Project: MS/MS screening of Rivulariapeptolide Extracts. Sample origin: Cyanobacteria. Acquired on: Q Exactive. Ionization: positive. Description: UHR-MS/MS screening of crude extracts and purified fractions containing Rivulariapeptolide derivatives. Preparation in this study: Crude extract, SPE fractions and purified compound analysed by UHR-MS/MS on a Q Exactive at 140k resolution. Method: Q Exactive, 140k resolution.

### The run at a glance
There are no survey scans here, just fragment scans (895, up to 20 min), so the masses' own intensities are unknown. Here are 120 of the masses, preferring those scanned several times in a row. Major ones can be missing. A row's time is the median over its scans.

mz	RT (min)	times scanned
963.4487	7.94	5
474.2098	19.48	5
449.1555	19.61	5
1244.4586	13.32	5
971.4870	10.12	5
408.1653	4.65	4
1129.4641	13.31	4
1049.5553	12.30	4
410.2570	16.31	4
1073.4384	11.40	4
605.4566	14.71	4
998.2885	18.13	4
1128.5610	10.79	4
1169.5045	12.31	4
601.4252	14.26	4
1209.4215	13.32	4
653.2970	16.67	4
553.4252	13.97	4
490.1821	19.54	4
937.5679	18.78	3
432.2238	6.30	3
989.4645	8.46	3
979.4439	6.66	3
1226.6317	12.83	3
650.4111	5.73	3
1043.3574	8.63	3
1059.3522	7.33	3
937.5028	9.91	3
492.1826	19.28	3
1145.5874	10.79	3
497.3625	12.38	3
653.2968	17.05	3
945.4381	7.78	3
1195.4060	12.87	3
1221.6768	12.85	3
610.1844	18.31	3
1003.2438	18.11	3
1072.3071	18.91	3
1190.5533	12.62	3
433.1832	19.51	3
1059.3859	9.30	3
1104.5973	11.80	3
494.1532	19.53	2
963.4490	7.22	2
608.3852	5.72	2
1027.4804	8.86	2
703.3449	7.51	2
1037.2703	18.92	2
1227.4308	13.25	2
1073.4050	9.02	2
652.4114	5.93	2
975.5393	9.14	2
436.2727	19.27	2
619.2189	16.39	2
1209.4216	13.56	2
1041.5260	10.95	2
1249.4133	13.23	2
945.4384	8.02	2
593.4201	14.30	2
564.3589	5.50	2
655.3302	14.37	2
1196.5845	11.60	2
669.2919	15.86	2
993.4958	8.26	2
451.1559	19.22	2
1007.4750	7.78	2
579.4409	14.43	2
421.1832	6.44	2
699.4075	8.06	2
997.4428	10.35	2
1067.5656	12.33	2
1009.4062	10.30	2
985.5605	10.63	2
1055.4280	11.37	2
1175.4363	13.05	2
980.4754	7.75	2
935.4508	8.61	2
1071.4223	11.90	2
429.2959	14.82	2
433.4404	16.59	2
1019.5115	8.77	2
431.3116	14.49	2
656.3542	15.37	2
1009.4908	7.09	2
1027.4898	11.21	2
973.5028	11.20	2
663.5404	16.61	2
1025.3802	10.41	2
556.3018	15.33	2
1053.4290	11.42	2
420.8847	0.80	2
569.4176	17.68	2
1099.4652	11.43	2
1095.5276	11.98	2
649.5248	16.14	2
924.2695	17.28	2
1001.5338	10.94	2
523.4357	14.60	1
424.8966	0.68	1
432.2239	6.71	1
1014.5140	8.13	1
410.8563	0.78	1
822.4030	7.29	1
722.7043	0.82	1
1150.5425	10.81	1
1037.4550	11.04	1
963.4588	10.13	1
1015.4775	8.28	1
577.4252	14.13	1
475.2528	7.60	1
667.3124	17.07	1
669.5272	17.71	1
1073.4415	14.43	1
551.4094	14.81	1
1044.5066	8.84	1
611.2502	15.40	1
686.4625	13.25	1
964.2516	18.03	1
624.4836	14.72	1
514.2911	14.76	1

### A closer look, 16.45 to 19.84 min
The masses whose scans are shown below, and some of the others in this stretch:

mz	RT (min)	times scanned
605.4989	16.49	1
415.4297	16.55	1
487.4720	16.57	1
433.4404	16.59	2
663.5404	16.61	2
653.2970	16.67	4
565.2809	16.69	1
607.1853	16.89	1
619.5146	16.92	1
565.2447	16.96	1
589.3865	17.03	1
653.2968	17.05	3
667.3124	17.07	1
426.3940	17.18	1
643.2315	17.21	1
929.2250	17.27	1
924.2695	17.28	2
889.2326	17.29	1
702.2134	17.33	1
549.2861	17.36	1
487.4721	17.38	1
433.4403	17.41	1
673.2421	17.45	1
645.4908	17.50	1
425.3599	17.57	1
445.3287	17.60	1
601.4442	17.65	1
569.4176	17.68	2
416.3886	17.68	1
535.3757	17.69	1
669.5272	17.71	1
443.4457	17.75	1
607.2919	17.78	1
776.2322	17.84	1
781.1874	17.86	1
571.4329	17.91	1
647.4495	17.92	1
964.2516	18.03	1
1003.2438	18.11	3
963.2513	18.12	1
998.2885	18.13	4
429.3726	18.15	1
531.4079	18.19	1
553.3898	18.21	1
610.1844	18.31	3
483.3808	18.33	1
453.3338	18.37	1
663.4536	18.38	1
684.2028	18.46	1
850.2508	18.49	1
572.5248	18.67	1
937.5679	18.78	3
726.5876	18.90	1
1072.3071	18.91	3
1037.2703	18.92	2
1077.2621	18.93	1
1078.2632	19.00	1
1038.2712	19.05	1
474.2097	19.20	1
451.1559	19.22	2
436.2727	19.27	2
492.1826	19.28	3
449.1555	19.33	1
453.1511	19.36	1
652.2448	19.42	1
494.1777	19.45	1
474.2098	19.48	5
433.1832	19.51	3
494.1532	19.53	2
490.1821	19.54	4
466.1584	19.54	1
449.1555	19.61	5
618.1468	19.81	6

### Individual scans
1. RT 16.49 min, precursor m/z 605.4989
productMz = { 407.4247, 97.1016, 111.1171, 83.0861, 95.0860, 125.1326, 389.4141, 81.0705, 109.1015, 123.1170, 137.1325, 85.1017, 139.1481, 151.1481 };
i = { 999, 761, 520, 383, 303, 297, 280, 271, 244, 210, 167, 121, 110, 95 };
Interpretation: [M+H]+ of C34H68O8; a weak lead is CC(O)CCCCCCCCCCCCCCCCCCCCCCCC(O)CCOC1OC(CO)C(O)C(O)C1O or something close to it. (p = 0.64).
Fragment ions: 81.0705 C6H9+ | 83.0861 C6H11+ | 85.1017 C6H13+ | 95.0860 C7H11+ | 97.1016 C7H13+ | 109.1015 C8H13+ | 111.1171 C8H15+ | 123.1170 C9H15+ | 125.1326 C9H17+ | 137.1325 C10H17+ | 139.1481 C10H19+ | 151.1481 C11H19+ | 407.4247 C28H55O+

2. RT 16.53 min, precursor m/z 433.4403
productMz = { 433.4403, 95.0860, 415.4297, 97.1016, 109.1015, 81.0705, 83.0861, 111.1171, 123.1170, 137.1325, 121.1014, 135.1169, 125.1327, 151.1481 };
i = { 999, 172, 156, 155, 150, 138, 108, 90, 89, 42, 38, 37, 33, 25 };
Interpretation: Ion formula C30H57O+; adduct and structure open. (p = 0.98).
Fragment ions: 81.0705 C6H9+ | 83.0861 C6H11+ | 95.0860 C7H11+ | 97.1016 C7H13+ | 109.1015 C8H13+ | 111.1171 C8H15+ | 121.1014 C9H13+ | 123.1170 C9H15+ | 125.1327 C9H17+ | 135.1169 C10H15+ | 137.1325 C10H17+ | 151.1481 C11H19+ | 415.4297 C30H55+ (H2O lost) | 433.4403 C30H57O+ precursor

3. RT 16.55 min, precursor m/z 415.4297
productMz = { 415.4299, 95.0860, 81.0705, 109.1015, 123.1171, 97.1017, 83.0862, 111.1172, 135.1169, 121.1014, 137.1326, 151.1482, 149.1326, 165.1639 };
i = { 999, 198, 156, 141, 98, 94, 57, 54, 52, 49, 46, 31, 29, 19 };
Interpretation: Tentative composition C30H55+. (p = 0.78).
Fragment ions: 81.0705 C6H9+ | 83.0862 C6H11+ | 95.0860 C7H11+ | 97.1017 C7H13+ | 109.1015 C8H13+ | 111.1172 C8H15+ | 121.1014 C9H13+ | 123.1171 C9H15+ | 135.1169 C10H15+ | 137.1326 C10H17+ | 149.1326 C11H17+ | 151.1482 C11H19+ | 165.1639 C12H21+ | 415.4299 C30H55+ precursor

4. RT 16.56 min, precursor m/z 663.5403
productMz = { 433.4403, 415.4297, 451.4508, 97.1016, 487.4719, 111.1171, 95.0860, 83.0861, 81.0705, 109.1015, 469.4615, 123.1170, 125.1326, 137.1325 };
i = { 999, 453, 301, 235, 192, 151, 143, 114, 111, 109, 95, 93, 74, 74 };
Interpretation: C37H75O9+; most likely C37H74O9 as [M+H]+. No structure assigned. Much of the strong signal is not assigned to this ion.

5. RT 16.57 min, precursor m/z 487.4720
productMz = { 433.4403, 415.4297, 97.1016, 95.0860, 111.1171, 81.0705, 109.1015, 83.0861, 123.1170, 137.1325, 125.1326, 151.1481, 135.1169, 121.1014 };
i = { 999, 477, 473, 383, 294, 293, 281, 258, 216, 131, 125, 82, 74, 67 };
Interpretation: Ion formula C30H63O4+; adduct and structure open. (p = 1.00).
Fragment ions: 81.0705 C6H9+ | 83.0861 C6H11+ | 95.0860 C7H11+ | 97.1016 C7H13+ | 109.1015 C8H13+ | 111.1171 C8H15+ | 121.1014 C9H13+ | 123.1170 C9H15+ | 125.1326 C9H17+ | 135.1169 C10H15+ | 137.1325 C10H17+ | 151.1481 C11H19+ | 415.4297 C30H55+ | 433.4403 C30H57O+ (3 H2O lost)

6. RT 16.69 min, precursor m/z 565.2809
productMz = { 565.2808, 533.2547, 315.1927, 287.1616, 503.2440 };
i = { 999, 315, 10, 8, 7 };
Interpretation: Tentative composition C34H37N4O4+. (p = 0.61).
Fragment ions: 533.2547 C33H33N4O3+ (CH4O lost) | 565.2808 C34H37N4O4+ precursor
Chance of each structure for C34H36N4O4 [M+H]+: C=Cc1c2[nH]c(c1C)C=C1NC(=C3c4[nH]c(c(C)c4C(=O)C3C(=O)OC)C=c3[nH]c(c(C=O)c3CC)=C2)C(CC)C1C: 16% | C=Cc1c2[nH]c(c1C)C=C1NC(=C3c4[nH]c(c(C)c4C(=O)C3C(=O)OC)C=c3[nH]c(c(C)c3C)=C2)C(CCC=O)C1C: 4% | C=CC1=C(C)c2cc3[nH]c(cc4[nH]c(cc5nc(cc1n2)C(C)=C5CC)c(C)c4C(=O)OC)c(CCC(=O)OC)c3C: 4% | other: 76%

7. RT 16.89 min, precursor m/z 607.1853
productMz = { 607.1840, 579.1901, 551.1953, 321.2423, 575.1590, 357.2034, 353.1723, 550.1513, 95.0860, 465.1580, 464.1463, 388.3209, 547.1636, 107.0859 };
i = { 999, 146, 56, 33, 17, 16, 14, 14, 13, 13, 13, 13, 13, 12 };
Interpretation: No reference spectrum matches. No formula scored well. Precursor loses CO to 579.1901, CH4O to 575.1590. Fragments with one fitting formula: 107.0859 C8H11+, 95.0860 C7H11+.

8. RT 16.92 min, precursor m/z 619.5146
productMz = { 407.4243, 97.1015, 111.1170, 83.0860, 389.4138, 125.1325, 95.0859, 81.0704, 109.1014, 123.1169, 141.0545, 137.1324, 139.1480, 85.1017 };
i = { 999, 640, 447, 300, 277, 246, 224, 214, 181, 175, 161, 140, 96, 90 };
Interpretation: C35H71O8+; most likely C35H70O8 as [M+H]+. No structure assigned. (p = 0.93).
Fragment ions: 81.0704 C6H9+ | 83.0860 C6H11+ | 85.1017 C6H13+ | 95.0859 C7H11+ | 97.1015 C7H13+ | 109.1014 C8H13+ | 111.1170 C8H15+ | 123.1169 C9H15+ | 125.1325 C9H17+ | 137.1324 C10H17+ | 139.1480 C10H19+ | 141.0545 C7H9O3+ | 407.4243 C28H55O+

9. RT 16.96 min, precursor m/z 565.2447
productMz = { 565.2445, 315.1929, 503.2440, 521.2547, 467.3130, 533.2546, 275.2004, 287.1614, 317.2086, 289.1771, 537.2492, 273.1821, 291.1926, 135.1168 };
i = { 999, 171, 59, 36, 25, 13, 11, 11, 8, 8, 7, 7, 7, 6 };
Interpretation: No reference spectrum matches. Tentative formulas, best first: C27H42NaO9S+ 0.21. Precursor loses CO2 to 521.2547.

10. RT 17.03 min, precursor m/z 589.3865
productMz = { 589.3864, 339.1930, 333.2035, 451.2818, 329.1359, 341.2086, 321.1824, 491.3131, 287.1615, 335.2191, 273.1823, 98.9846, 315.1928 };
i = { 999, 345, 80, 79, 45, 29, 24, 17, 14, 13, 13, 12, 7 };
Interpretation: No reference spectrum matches. Tentative formulas, best first: C36H54NaO5+ 0.17.

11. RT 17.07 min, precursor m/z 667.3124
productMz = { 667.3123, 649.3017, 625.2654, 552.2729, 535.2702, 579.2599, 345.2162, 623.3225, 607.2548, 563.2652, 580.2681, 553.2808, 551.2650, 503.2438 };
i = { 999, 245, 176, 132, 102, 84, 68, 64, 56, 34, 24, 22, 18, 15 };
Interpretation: C38H43N4O7+; most likely C38H42N4O7 as [M+H]+. No structure assigned. (p = 0.77).
Fragment ions: 535.2702 C33H35N4O3+ | 551.2650 C33H35N4O4+ | 552.2729 C33H36N4O4+• | 553.2808 C33H37N4O4+ | 563.2652 C34H35N4O4+ | 579.2599 C34H35N4O5+ (C4H8O2 lost) | 607.2548 C35H35N4O6+ (C3H8O lost) | 623.3225 C37H43N4O5+ (CO2 lost) | 625.2654 C35H37N4O7+ (C3H6 lost) | 649.3017 C38H41N4O6+ (H2O lost) | 667.3123 C38H43N4O7+ precursor

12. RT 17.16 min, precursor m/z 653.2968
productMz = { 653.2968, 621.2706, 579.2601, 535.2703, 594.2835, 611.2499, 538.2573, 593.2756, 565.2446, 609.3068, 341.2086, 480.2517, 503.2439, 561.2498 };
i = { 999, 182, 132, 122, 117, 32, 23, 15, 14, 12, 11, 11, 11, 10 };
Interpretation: C37H41N4O7+; most likely C37H40N4O7 as [M+H]+. No structure assigned. (p = 0.91).
Fragment ions: 538.2573 C32H34N4O4+• | 561.2498 C34H33N4O4+ (C3H8O3 lost) | 565.2446 C33H33N4O5+ (C4H8O2 lost) | 579.2601 C34H35N4O5+ (C3H6O2 lost) | 593.2756 C35H37N4O5+ (C2H4O2 lost) | 594.2835 C35H38N4O5+• | 609.3068 C36H41N4O5+ (CO2 lost) | 611.2499 C34H35N4O7+ (C3H6 lost) | 621.2706 C36H37N4O6+ (CH4O lost) | 653.2968 C37H41N4O7+ precursor
Chance of each structure for C37H40N4O7 [M+H]+: C=Cc1c(C)c2cc3nc(c4c5nc(cc6[nH]c(cc1[nH]2)c(C)c6CC)C(C)=C5C(=O)OC4(OC)C(=O)OC)C(CCC(=O)OC)C3C: 29% | C=Cc1c2[nH]c(c1C)C=C1N=C(C(=C(O)C(=O)OC)C3=NC(=CC4=NC(=C2)C(C)=C4CC)C(C)=C3C(=O)OC)C(CCC(=O)OC)C1C: 24% | CCC1=C(C=O)c2cc3[nH]c(cc4nc(c5c6[nH]c(cc1n2)c(C)c6C(=O)C5(OC)C(=O)OC)C(CCC(=O)OC)C4C)c(C)c3CC (in silico): 3% | other: 44%

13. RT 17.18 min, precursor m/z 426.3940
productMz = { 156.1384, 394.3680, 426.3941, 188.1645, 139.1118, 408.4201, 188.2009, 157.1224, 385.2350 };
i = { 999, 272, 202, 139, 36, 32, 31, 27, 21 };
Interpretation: C26H52NO3+; most likely C26H51NO3 as [M+H]+. No structure assigned. (p = 0.95).
Fragment ions: 156.1384 C9H18NO+ | 188.1645 C10H22NO2+ | 394.3680 C25H48NO2+ (CH4O lost) | 426.3941 C26H52NO3+ precursor

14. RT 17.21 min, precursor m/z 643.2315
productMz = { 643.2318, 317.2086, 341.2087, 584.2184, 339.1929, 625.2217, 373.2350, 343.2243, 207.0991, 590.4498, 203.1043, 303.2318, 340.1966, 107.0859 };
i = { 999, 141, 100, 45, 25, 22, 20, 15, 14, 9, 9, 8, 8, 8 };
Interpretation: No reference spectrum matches. No formula scored well. Precursor loses H2O to 625.2217. Fragments with one fitting formula: 107.0859 C8H11+.

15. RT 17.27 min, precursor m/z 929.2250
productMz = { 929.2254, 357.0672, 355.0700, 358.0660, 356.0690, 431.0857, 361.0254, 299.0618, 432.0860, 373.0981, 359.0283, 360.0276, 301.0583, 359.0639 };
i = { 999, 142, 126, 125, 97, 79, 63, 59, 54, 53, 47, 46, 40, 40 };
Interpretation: Reads as siloxane background ion. (p = 0.95)

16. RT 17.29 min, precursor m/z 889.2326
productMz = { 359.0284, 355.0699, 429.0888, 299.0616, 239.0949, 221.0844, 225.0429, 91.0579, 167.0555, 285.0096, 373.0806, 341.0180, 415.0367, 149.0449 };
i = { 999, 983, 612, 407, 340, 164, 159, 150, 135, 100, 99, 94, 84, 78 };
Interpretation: Reads as siloxane background ion. (p = 0.95)

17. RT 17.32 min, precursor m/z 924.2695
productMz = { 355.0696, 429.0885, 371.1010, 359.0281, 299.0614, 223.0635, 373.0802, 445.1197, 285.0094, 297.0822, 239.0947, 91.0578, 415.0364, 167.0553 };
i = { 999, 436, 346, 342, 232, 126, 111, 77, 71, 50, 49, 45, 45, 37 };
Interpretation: Reads as siloxane background ion. (p = 0.95)

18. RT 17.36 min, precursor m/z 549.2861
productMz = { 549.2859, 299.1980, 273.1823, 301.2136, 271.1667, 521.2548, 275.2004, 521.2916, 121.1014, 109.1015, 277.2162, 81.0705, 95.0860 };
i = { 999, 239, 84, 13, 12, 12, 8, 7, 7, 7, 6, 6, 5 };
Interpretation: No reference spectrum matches. Tentative formulas, best first: C28H46NaO7S+ 0.60. Top candidate: [M+Na]+ of C28H46O7S. If C28H46NaO7S+: assigned product ions: 521.2548 C26H42NaO7S+, 301.2136 C18H30NaO2+, 299.1980 C18H28NaO2+, 273.1823 C16H26NaO2+, 271.1667 C16H24NaO2+.

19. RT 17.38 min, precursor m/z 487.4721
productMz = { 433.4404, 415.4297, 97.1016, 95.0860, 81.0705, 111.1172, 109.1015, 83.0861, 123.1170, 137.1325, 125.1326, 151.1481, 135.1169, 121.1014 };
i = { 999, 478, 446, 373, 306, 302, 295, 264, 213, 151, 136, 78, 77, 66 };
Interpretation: [M+H]+ of C30H62O4; a weak lead is triacontane-1,3,27,29-tetrol, CC(O)CC(O)CCCCCCCCCCCCCCCCCCCCCCCC(O)CCO or something close to it. (p = 0.51).
Fragment ions: 81.0705 C6H9+ | 83.0861 C6H11+ | 95.0860 C7H11+ | 97.1016 C7H13+ | 109.1015 C8H13+ | 111.1172 C8H15+ | 121.1014 C9H13+ | 123.1170 C9H15+ | 125.1326 C9H17+ | 135.1169 C10H15+ | 137.1325 C10H17+ | 151.1481 C11H19+ | 415.4297 C30H55+ | 433.4404 C30H57O+ (3 H2O lost)
Chance of each structure for C30H62O4 [M+H]+: triacontane-1,3,27,29-tetrol, CC(O)CC(O)CCCCCCCCCCCCCCCCCCCCCCCC(O)CCO: 14% | other: 86%

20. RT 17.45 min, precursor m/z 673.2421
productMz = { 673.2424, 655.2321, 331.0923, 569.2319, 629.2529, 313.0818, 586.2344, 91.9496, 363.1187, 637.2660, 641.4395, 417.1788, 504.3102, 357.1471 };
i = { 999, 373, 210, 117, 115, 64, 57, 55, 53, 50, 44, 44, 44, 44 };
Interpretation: Formula only (level 4): C34H41FN2O7S2, [M+H]+.
Fragment ions: 313.0818 C16H13N2O5+ | 504.3102 C32H42NO4+ | 586.2344 C31H39FN2O4S2+• | 629.2529 C33H42FN2O5S2+ (CO2 lost) | 655.2321 C34H40FN2O6S2+ (H2O lost) | 673.2424 C34H42FN2O7S2+ precursor

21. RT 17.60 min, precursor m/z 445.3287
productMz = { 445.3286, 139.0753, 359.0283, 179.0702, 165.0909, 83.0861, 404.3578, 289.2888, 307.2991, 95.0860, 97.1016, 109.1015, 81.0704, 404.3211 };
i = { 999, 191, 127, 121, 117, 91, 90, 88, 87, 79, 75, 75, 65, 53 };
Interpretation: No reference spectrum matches. No formula scored well. Fragments with one fitting formula: 139.0753 C8H11O2+, 109.1015 C8H13+, 97.1016 C7H13+, 95.0860 C7H11+.

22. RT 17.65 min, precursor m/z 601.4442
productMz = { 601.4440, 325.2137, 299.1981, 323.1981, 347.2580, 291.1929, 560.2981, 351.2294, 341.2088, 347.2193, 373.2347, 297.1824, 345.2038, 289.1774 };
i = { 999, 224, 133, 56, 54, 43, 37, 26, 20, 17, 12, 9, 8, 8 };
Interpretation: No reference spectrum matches. Tentative formulas, best first: C35H62NaO6+ 0.22.

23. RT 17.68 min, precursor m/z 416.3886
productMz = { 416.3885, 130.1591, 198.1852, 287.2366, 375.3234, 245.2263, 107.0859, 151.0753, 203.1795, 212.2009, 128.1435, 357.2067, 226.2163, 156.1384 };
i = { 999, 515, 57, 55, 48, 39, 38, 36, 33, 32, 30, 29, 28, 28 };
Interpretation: Tentative composition C28H50NO+. (p = 0.63).
Fragment ions: 107.0859 C8H11+ | 128.1435 C8H18N+ | 130.1591 C8H20N+ | 156.1384 C9H18NO+ | 198.1852 C12H24NO+ | 203.1795 C15H23+ | 212.2009 C13H26NO+ | 226.2163 C14H28NO+ | 245.2263 C18H29+ | 287.2366 C20H31O+ | 416.3885 C28H50NO+ precursor

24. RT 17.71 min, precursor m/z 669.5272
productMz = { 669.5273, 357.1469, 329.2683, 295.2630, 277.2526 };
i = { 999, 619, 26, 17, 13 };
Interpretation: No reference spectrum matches. Tentative formulas, best first: C37H74NaO8+ 0.25.

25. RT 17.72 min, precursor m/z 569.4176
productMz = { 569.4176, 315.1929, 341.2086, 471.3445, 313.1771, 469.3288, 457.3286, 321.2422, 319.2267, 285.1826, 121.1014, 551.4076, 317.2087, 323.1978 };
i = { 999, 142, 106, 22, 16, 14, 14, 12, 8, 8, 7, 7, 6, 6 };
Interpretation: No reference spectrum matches. Tentative formulas, best first: C34H58NaO5+ 0.35. Fragments with one fitting formula: 121.1014 C9H13+.

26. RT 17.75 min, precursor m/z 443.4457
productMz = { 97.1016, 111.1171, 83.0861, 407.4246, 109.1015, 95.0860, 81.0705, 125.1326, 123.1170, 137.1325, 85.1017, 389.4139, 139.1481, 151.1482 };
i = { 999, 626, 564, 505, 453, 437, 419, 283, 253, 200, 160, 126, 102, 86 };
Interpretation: C28H59O3+; most likely C28H58O3 as [M+H]+. No structure assigned. (p = 0.99).
Fragment ions: 81.0705 C6H9+ | 83.0861 C6H11+ | 85.1017 C6H13+ | 95.0860 C7H11+ | 97.1016 C7H13+ | 109.1015 C8H13+ | 111.1171 C8H15+ | 123.1170 C9H15+ | 125.1326 C9H17+ | 137.1325 C10H17+ | 139.1481 C10H19+ | 151.1482 C11H19+ | 389.4139 C28H53+ (3 H2O lost) | 407.4246 C28H55O+ (2 H2O lost)
Chance of each structure for C28H58O3 [M+H]+: octacosane-1,10,28-triol, OCCCCCCCCCCCCCCCCCCC(O)CCCCCCCCCO: 17% | octacosane-1,3,27-triol, CC(O)CCCCCCCCCCCCCCCCCCCCCCCC(O)CCO: 6% | other: 77%

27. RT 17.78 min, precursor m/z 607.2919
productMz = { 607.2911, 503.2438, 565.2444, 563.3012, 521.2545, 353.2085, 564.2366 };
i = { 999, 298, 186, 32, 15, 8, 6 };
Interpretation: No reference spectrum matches. Tentative formulas, best first: C23H47N2O16+ 0.31; C36H39N4O5+ 0.21; C35H43O9+ 0.13. Precursor loses C3H6 to 565.2444, CO2 to 563.3012.

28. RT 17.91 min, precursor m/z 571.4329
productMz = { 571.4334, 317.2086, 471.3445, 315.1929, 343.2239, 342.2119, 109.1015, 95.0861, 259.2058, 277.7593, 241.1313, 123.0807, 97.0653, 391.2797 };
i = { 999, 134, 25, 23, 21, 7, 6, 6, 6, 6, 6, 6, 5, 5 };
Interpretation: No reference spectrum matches. Tentative formulas, best first: C34H60NaO5+ 0.12.

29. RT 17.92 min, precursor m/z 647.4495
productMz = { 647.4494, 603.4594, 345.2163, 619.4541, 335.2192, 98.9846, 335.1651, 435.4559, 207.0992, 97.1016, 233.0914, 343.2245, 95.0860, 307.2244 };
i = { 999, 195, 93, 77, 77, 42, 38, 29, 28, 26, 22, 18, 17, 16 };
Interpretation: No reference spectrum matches. No formula scored well. Precursor loses CO to 619.4541, CO2 to 603.4594. Fragments with one fitting formula: 97.1016 C7H13+, 95.0860 C7H11+.

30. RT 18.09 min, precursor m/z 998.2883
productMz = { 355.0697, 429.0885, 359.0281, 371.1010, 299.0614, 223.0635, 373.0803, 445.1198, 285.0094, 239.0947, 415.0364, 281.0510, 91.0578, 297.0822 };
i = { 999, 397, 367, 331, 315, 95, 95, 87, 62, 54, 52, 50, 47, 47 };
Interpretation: Reads as siloxane background ion. (p = 0.95)

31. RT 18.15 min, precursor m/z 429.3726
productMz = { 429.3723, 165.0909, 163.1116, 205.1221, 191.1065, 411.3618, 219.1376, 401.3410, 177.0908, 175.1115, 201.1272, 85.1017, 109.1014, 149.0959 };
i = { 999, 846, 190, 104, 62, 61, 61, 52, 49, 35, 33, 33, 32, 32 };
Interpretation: Ion formula C29H49O2+; adduct and structure open. (p = 0.99).
Fragment ions: 163.1116 C11H15O+ | 165.0909 C10H13O2+ | 175.1115 C12H15O+ | 177.0908 C11H13O2+ | 191.1065 C12H15O2+ | 205.1221 C13H17O2+ | 219.1376 C14H19O2+ | 401.3410 C27H45O2+ (C2H4 lost) | 411.3618 C29H47O+ (H2O lost) | 429.3723 C29H49O2+ precursor

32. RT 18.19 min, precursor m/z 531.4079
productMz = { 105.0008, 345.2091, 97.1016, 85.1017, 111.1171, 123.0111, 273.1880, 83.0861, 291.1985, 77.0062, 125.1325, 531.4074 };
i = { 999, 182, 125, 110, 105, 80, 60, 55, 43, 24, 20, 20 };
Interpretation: C30H59O5S+; most likely C30H58O5S as [M+H]+. No structure assigned. (p = 0.97).
Fragment ions: 83.0861 C6H11+ | 85.1017 C6H13+ | 97.1016 C7H13+ | 105.0008 C3H5O2S+ | 111.1171 C8H15+ | 123.0111 C3H7O3S+ | 273.1880 C15H29O2S+ | 291.1985 C15H31O3S+ | 345.2091 C18H33O4S+ | 531.4074 C30H59O5S+ precursor
Chance of each structure for C30H58O5S [M+H]+: Didodecyl 3,3'-sulphinylbispropionate, CCCCCCCCCCCCOC(=O)CC[S+]([O-])CCC(=O)OCCCCCCCCCCCC: 44% | CCCCCCCCCCCCOC(=O)CCSCCC(=O)OCCCCCCC(O)CCCCC: 4% | CCCCCCCCCCCCOC(=O)CCSCC(O)C(=O)OCCCCCCCCCCCC: 3% | CCCCCCCCCCCCOC(=O)CCSCCC(=O)OCCCCCCCCCCCCO (in silico): 3% | other: 46%

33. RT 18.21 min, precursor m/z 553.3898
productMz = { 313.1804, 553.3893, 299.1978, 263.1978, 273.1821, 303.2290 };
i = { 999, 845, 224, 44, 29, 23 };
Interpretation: Comes out with scan 32, and together they fit one molecule, C30H58O5S, as [M+H]+ there and [M+Na]+ here. That would make the ion C30H58NaO5S+.
Fragment ions: 263.1978 C15H28NaO2+ | 313.1804 C15H30NaO3S+ | 553.3893 C30H58NaO5S+ precursor

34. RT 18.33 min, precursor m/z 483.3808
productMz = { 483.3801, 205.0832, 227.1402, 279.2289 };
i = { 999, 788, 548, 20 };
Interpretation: Tentative composition C30H52NaO3+. (p = 0.64).
Fragment ions: 205.0832 C10H14NaO3+ | 227.1402 C14H20NaO+ | 483.3801 C30H52NaO3+ precursor
Chance of each structure for C30H52O3 [M+Na]+: Protopanaxadiol, CC(C)=CCCC(C)(O)C1CCC2(C)C1C(O)CC1C3(C)CCC(O)C(C)(C)C3CCC12C: 14% | other: 86%

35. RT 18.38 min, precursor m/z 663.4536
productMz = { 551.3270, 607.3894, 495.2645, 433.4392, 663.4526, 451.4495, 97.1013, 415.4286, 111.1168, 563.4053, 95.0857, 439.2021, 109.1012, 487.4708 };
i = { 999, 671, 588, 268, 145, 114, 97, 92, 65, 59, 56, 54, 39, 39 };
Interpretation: Likely Tris(2,4-di-tert-butylphenyl)phosphate, CC(C)(C)c1ccc(OP(=O)(Oc2ccc(C(C)(C)C)cc2C(C)(C)C)Oc2ccc(C(C)(C)C)cc2C(C)(C)C)c(C(C)(C)C)c1 (C42H63O4P, [M+H]+).

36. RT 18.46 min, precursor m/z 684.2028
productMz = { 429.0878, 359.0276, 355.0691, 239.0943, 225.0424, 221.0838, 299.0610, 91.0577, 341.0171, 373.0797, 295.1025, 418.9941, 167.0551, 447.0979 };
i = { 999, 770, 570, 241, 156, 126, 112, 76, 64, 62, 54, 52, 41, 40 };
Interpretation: Reads as siloxane background ion. (p = 0.95)

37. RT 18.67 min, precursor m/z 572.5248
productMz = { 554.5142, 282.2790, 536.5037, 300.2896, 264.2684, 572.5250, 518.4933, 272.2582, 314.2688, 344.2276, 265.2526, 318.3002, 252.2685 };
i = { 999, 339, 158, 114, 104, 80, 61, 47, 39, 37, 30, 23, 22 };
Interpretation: Tentatively the lipid Cer 34:0;O4 (C34H69NO5, [M+H]+). (p = 0.55).
Fragment ions: 264.2684 C18H34N+ | 272.2582 C16H34NO2+ | 282.2790 C18H36NO+ | 300.2896 C18H38NO2+ | 518.4933 C34H64NO2+ (3 H2O lost) | 536.5037 C34H66NO3+ (2 H2O lost) | 554.5142 C34H68NO4+ (H2O lost) | 572.5250 C34H70NO5+ precursor

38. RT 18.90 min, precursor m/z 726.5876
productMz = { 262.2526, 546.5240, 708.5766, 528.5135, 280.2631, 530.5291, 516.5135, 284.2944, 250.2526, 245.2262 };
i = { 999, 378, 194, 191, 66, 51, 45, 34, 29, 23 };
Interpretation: Tentatively the lipid HexCer 36:2;O2 (C42H79NO8, [M+H]+). (p = 0.63).
Fragment ions: 262.2526 C18H32N+ | 280.2631 C18H34NO+ | 516.5135 C35H66NO+ | 528.5135 C36H66NO+ | 530.5291 C36H68NO+ | 546.5240 C36H68NO2+ | 708.5766 C42H78NO7+ (H2O lost)

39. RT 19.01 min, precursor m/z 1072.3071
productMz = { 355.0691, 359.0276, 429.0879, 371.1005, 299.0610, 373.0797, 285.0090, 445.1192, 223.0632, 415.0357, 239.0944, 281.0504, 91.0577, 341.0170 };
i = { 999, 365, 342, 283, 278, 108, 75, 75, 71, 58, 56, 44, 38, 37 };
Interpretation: Reads as siloxane background ion. (p = 0.95)

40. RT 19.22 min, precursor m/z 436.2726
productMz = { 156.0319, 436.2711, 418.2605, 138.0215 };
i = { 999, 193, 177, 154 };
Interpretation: Tentative composition C21H42NO6S+. (p = 0.60).
Fragment ions: 138.0215 C3H8NO3S+ | 156.0319 C3H10NO4S+ | 436.2711 C21H42NO6S+ precursor

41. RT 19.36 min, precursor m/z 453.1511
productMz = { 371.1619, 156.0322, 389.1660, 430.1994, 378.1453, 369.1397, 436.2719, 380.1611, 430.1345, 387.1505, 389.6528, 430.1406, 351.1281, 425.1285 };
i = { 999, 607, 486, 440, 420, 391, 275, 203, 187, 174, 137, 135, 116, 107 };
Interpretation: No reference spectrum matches. Tentative formulas, best first: C21H29N2O5S2+ 0.08.

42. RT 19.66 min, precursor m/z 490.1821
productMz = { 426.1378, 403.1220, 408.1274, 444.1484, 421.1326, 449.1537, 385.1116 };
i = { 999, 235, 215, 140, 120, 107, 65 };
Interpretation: Reads as metal adduct ion. (p = 0.61)

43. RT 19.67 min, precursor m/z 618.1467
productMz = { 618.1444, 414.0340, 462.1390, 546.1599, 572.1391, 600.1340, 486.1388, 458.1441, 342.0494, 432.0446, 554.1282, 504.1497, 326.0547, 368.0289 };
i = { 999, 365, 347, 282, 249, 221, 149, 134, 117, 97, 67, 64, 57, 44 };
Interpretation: The ion is best explained as C28H19F3N9O5+.
Fragment ions: 462.1390 C22H15F3N9+ | 546.1599 C26H19F3N9O2+ (C2O3 lost) | 554.1282 C27H15F3N9O2+ (CH2O2 + H2O lost) | 572.1391 C27H17F3N9O3+ (CH2O2 lost) | 600.1340 C28H17F3N9O4+ (H2O lost) | 618.1444 C28H19F3N9O5+ precursor

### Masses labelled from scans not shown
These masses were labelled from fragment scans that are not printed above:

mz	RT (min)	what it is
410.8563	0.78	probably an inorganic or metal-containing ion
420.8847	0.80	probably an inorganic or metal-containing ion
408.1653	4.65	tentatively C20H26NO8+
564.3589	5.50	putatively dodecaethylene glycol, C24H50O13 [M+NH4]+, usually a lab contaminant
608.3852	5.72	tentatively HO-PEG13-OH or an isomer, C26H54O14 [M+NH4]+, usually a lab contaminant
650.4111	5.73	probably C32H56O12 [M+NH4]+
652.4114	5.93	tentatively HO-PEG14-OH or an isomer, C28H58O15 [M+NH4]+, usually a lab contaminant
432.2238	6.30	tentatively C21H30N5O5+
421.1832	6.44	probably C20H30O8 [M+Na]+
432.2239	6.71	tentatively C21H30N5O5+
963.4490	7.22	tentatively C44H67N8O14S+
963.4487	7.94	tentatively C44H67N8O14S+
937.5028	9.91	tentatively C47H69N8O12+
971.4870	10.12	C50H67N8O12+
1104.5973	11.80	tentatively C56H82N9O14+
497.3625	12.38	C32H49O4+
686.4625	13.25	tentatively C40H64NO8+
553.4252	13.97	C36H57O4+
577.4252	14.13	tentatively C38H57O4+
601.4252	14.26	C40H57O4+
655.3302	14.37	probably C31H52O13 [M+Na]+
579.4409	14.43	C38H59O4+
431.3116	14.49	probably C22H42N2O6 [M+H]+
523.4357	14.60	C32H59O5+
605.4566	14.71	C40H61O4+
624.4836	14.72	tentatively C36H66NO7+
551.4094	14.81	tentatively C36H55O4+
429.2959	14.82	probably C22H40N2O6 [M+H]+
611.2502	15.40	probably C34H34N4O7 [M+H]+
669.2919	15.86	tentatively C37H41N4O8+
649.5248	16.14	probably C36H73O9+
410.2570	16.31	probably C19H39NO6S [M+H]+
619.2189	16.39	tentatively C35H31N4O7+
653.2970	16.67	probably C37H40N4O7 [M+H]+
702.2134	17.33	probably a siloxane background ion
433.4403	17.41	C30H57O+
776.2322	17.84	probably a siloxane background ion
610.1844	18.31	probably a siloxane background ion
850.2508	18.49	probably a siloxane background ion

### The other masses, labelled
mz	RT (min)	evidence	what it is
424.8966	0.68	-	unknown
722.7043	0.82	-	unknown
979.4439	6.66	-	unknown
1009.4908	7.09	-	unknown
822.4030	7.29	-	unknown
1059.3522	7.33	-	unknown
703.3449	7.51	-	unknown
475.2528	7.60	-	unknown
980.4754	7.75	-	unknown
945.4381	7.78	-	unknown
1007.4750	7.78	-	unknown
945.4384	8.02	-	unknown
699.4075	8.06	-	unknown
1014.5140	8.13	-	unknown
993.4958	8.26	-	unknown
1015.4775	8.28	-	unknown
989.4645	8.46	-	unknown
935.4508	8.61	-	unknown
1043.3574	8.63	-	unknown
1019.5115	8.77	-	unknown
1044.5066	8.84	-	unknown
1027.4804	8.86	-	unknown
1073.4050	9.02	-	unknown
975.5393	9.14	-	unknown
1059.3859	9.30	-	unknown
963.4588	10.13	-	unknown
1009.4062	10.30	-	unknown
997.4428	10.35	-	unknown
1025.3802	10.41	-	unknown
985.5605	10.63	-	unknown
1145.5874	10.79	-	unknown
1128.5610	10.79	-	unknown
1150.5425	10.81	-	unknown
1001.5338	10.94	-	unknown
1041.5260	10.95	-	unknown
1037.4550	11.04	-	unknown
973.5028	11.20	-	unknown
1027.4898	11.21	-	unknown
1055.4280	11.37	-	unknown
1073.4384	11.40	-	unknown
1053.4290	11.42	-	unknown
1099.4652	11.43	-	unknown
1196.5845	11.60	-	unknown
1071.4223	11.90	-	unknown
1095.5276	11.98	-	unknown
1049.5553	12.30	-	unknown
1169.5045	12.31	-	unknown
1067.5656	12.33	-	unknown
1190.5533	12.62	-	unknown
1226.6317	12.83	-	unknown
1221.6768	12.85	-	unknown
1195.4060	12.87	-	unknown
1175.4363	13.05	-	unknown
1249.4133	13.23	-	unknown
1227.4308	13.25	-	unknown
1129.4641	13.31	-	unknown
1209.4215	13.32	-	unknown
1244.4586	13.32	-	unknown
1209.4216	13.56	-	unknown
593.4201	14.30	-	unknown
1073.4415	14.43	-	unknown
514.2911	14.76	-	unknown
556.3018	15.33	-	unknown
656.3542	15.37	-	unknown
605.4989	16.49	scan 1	tentatively CC(O)CCCCCCCCCCCCCCCCCCCCCCCC(O)CCOC1OC(CO)C(O)C(O)C1O or an isomer, C34H68O8 [M+H]+
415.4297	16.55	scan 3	tentatively C30H55+
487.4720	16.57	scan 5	C30H63O4+
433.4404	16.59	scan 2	C30H57O+
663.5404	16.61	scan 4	probably C37H74O9 [M+H]+ (the spectrum may be mixed)
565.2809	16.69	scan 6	tentatively C34H37N4O4+
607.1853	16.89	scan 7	unknown
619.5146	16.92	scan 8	probably C35H70O8 [M+H]+
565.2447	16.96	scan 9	unknown
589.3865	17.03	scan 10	unknown
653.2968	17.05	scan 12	probably C37H40N4O7 [M+H]+
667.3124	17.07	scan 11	probably C38H42N4O7 [M+H]+
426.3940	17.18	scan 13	probably C26H51NO3 [M+H]+
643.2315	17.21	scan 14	unknown
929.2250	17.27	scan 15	probably a siloxane background ion
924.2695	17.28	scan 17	probably a siloxane background ion
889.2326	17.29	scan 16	probably a siloxane background ion
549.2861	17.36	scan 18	unknown
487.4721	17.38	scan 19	tentatively triacontane-1,3,27,29-tetrol or an isomer, C30H62O4 [M+H]+
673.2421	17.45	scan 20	probably C34H41FN2O7S2 [M+H]+
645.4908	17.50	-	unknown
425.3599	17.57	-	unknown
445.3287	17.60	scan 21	unknown
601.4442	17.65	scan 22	unknown
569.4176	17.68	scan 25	unknown
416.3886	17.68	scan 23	tentatively C28H50NO+
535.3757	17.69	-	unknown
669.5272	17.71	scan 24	unknown
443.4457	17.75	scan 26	probably C28H58O3 [M+H]+
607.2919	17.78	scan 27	unknown
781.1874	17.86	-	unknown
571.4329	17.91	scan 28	unknown
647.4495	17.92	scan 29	unknown
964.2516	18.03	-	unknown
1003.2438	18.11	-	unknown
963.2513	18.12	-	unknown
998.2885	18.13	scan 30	probably a siloxane background ion
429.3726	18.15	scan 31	C29H49O2+
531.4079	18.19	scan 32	probably C30H58O5S [M+H]+
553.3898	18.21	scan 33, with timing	probably [M+Na]+ of the molecule that gives 531.4079 (C30H58O5S)
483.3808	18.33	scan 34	tentatively C30H52NaO3+
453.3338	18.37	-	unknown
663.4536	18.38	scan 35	likely Tris(2,4-di-tert-butylphenyl)phosphate, C42H63O4P [M+H]+, usually a lab contaminant
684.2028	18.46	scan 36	probably a siloxane background ion
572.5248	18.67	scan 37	tentatively Cer 34:0;O4, C34H69NO5 [M+H]+
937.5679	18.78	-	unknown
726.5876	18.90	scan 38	tentatively HexCer 36:2;O2, C42H79NO8 [M+H]+
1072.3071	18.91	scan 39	probably a siloxane background ion
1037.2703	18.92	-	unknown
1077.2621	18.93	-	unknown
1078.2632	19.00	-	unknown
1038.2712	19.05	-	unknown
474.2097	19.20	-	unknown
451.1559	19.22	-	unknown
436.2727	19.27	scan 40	tentatively C21H42NO6S+
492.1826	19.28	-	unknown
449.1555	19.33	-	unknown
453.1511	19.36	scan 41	unknown
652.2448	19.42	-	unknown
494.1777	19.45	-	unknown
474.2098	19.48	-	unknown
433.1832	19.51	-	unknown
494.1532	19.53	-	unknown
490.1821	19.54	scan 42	probably a metal adduct ion
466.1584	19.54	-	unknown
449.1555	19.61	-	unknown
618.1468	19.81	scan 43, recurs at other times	C28H19F3N9O5+ (perhaps background, or a peak's tail)

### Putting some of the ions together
- At 18.19 min, 2 masses probably come from one molecule, C30H58O5S: 531.4079 [M+H]+ and 553.3898 [M+Na]+.